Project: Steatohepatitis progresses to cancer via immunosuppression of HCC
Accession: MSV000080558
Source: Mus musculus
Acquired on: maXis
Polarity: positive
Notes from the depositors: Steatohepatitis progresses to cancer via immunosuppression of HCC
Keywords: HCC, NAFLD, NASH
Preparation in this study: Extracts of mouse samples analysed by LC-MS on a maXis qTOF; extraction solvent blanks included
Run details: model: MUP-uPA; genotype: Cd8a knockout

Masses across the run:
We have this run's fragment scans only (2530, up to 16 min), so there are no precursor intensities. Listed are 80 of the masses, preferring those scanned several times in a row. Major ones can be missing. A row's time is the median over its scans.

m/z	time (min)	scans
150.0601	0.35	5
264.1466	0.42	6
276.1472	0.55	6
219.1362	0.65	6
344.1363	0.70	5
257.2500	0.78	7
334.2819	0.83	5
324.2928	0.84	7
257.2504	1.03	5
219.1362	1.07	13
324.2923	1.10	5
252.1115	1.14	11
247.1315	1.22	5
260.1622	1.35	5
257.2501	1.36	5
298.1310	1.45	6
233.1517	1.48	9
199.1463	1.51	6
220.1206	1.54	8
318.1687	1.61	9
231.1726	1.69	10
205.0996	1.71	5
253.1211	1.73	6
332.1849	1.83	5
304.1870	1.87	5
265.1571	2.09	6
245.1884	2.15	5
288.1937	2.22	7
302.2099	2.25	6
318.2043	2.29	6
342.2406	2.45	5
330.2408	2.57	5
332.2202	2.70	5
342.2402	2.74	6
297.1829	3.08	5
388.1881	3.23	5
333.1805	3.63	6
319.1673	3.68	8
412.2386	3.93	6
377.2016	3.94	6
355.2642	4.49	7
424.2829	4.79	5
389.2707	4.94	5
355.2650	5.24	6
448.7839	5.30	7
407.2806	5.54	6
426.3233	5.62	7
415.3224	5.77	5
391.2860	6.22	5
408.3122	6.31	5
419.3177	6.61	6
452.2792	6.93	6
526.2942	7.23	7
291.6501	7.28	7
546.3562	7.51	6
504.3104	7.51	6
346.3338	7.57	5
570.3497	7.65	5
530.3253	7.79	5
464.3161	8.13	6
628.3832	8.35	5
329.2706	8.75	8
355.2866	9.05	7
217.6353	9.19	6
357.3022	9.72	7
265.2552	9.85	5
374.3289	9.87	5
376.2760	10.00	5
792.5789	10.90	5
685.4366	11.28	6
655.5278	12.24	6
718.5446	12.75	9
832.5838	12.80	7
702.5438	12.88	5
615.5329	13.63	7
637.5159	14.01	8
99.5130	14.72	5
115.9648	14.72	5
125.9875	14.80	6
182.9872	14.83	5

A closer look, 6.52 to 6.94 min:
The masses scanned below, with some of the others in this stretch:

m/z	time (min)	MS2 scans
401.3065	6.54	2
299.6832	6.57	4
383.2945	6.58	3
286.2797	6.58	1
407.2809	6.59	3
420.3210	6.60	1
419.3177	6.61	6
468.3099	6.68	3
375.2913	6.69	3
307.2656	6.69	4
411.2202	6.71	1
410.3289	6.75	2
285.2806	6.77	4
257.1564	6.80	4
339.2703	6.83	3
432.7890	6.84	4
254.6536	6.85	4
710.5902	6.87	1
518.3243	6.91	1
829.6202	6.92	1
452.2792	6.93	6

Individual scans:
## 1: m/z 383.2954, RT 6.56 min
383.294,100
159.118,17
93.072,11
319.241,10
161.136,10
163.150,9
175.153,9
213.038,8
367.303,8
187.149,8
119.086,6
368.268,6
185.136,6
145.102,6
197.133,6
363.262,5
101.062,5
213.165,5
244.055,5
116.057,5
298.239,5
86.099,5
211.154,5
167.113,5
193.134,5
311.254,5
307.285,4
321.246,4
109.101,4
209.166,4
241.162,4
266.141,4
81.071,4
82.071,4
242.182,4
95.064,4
Ion formula probably C26H39O2+.

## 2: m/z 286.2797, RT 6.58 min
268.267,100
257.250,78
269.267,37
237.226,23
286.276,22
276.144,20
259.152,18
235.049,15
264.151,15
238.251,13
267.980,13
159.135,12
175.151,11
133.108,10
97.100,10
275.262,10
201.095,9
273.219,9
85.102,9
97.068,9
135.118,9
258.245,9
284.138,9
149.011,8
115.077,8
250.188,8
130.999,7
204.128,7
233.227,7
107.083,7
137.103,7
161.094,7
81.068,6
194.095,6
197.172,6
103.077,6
Low-mass fragments fit 85.102 C6H13+.

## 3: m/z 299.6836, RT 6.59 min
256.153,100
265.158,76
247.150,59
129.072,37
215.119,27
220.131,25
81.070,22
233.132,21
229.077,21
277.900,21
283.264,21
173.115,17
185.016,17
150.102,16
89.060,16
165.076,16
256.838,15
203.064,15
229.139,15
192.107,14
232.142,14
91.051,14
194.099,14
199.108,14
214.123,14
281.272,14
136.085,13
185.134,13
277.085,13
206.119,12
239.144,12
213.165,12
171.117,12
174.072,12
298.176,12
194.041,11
Low-mass fragments fit 89.060 C4H9O2+. Commonly read as 89.060 (polyethylene glycol unit), though other structures fit.

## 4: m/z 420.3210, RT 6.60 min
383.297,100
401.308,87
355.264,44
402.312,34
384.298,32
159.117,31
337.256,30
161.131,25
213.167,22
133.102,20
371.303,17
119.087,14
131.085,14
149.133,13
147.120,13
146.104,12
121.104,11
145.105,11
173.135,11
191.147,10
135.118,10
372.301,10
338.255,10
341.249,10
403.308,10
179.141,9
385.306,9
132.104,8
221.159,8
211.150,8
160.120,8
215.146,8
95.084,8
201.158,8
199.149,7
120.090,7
Ion formula probably C26H43O4+. The selected precursor is its M+1 isotope peak. Estimated probability 0.72.

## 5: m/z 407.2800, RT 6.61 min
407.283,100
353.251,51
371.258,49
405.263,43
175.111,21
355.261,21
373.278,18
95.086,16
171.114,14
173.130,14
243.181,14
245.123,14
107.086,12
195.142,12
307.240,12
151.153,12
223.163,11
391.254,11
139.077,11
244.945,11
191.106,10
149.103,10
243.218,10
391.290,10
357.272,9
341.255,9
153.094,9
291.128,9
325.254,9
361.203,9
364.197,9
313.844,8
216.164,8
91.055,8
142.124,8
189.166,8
Ion formula probably C24H39O5+.

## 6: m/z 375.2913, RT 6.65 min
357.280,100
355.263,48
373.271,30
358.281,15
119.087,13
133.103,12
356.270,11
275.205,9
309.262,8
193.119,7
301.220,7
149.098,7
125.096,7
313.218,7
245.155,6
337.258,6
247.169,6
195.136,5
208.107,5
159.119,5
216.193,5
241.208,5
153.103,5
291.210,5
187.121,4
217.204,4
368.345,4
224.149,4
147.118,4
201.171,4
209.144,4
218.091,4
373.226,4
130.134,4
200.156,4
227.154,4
Ion formula probably C24H39O3+. Estimated probability 0.86.
Peaks: m/z 357.280 C24H37O2+ loss of H2O | m/z 313.218 C21H29O2+ | m/z 309.262 C23H33+ | m/z 301.220 C20H29O2+ loss of C4H10O | m/z 291.210 C22H27+ | m/z 275.205 C18H27O2+ | m/z 247.169 C16H23O2+ | m/z 245.155 C16H21O2+ | m/z 159.119 C12H15+ | m/z 149.098 C10H13O+ | m/z 147.118 C11H15+ | m/z 133.103 C10H13+ | m/z 125.096 C8H13O+ | m/z 119.087 C9H11+

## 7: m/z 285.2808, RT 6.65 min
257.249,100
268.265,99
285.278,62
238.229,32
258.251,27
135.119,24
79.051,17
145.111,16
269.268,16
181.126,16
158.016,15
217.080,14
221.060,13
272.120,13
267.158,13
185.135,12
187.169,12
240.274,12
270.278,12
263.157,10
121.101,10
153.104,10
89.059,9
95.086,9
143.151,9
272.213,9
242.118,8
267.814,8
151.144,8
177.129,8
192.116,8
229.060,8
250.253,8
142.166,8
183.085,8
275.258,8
Tentatively ethyl hexadecanoate, CCCCCCCCCCCCCCCC(=O)OCC or a related isomer (C18H36O2, [M+H]+). Much of the strong signal is not assigned to this ion.

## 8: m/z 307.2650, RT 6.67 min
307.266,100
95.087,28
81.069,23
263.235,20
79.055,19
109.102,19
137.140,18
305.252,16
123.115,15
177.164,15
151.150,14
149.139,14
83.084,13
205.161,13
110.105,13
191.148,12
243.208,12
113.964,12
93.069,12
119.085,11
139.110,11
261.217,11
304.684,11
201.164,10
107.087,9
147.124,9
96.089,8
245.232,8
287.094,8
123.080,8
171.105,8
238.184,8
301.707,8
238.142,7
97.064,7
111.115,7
Ion formula C20H35O2+; adduct and structure open.

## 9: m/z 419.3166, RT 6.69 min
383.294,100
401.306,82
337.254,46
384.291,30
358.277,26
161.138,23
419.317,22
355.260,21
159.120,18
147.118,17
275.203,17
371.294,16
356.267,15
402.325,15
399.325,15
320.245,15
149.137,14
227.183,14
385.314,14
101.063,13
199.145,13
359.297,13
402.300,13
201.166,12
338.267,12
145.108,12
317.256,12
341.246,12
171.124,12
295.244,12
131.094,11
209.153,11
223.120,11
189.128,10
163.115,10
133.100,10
Ion formula probably C26H43O4+. Estimated probability 0.86.
Peaks: m/z 419.317 C26H43O4+ (precursor) | m/z 401.306 C26H41O3+ loss of H2O | m/z 383.294 C26H39O2+ loss of 2 H2O | m/z 371.294 C25H39O2+ loss of CH4O2 | m/z 359.297 C24H39O2+ loss of C2H4O2 | m/z 341.246 C23H33O2+ | m/z 337.254 C24H33O+ | m/z 275.203 C18H27O2+ | m/z 227.183 C17H23+ | m/z 209.153 C13H21O2+ | m/z 201.166 C15H21+ | m/z 189.128 C13H17O+ | m/z 147.118 C11H15+

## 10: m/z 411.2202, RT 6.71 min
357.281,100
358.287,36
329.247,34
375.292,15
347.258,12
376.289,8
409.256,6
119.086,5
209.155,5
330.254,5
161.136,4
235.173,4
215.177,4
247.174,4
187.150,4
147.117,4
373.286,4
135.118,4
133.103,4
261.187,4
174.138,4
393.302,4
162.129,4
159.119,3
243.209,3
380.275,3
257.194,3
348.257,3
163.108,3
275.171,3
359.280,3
Ion formula probably C20H36NaO5S+. This scan alone may not settle the call. Much of the strong signal is not assigned to this ion.

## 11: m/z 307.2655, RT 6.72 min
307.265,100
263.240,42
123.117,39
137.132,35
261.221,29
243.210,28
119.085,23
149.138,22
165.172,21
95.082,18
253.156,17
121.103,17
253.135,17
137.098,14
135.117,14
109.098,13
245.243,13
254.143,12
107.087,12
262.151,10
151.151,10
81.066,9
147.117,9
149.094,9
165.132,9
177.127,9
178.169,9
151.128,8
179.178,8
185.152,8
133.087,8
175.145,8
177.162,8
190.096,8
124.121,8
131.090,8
Tentatively the lipid FA 18:3 ethyl ester (C20H34O2, [M+H]+).

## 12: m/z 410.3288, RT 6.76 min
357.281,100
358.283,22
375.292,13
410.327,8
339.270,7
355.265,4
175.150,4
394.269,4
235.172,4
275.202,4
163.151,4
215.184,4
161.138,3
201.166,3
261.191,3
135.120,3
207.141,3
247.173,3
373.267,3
[M+NH4]+ of C24H40O4; probably ChenoDeoxyCholic acid, CC(CCC(=O)O)C1CCC2C3C(O)CC4CC(O)CCC4(C)C3CCC12C or a near isomer. Estimated probability 0.83.
Peaks: m/z 410.327 C24H44NO4+ (precursor) | m/z 375.292 C24H39O3+ loss of H2O + NH3 | m/z 357.281 C24H37O2+ loss of 2 H2O + NH3 | m/z 339.270 C24H35O+ | m/z 175.150 C13H19+

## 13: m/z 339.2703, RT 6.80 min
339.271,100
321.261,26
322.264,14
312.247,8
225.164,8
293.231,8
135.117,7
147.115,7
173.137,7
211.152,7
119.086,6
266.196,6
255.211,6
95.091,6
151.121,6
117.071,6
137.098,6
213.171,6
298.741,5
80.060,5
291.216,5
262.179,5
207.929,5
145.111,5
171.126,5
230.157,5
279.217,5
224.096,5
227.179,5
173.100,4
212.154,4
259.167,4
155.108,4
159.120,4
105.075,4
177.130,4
Ion formula probably C24H35O+. This scan alone may not settle the call.

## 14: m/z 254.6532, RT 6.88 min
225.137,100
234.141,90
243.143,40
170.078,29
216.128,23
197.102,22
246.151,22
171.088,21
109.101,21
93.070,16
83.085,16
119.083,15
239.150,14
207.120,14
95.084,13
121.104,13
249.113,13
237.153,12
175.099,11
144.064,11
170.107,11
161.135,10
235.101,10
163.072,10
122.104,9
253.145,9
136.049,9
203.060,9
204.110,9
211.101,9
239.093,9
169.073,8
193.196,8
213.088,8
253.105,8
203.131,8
No annotation.

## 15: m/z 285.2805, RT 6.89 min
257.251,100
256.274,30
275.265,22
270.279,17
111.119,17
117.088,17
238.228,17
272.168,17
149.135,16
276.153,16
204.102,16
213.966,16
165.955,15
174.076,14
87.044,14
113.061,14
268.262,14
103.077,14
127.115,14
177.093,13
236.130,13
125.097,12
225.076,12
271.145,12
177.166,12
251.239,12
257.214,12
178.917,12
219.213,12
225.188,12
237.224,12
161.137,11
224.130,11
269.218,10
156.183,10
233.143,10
Tentatively ethyl hexadecanoate, CCCCCCCCCCCCCCCC(=O)OCC or a related isomer (C18H36O2, [M+H]+). Much of the strong signal is not assigned to this ion.

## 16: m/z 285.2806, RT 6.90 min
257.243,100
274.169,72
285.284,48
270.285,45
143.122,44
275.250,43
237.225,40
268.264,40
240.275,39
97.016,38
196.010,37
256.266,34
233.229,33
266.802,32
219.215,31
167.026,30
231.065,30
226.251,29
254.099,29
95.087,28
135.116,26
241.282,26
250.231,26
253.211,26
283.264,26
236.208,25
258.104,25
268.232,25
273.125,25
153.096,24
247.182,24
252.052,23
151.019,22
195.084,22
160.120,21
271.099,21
Ion formula probably C18H37O2+. Much of the strong signal is not assigned to this ion.

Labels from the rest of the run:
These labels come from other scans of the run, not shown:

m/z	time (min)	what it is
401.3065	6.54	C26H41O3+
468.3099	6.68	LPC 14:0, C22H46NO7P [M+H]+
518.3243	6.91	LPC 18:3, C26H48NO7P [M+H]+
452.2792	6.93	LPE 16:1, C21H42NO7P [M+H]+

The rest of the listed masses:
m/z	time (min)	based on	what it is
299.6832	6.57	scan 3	unknown
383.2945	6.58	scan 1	tentatively C26H39O2+
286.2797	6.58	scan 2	unknown
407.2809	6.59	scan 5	tentatively C24H39O5+
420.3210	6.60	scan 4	perhaps an isotope peak of C26H43O4+
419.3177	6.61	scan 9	tentatively C26H43O4+
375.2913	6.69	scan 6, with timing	probably [M+H-H2O]+ of the molecule that gives 410.3289 (likely ChenoDeoxyCholic acid or an isomer)
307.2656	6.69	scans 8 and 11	tentatively FA 18:3 ethyl ester, C20H34O2 [M+H]+
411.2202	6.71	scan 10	tentatively C20H36NaO5S+ (the spectrum may be mixed)
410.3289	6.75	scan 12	likely ChenoDeoxyCholic acid or an isomer, C24H40O4 [M+NH4]+
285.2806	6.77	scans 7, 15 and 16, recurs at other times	tentatively ethyl hexadecanoate or an isomer, C18H36O2 [M+H]+ (the spectrum may be mixed) (perhaps background, or a peak's tail)
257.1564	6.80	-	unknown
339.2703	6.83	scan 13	tentatively C24H35O+
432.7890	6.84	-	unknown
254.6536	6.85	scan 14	unknown
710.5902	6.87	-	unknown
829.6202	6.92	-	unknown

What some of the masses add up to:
- At 6.75 min, 2 masses probably come from one molecule, likely ChenoDeoxyCholic acid or an isomer (C24H40O4): 410.3289 [M+NH4]+ and 375.2913 [M+H-H2O]+.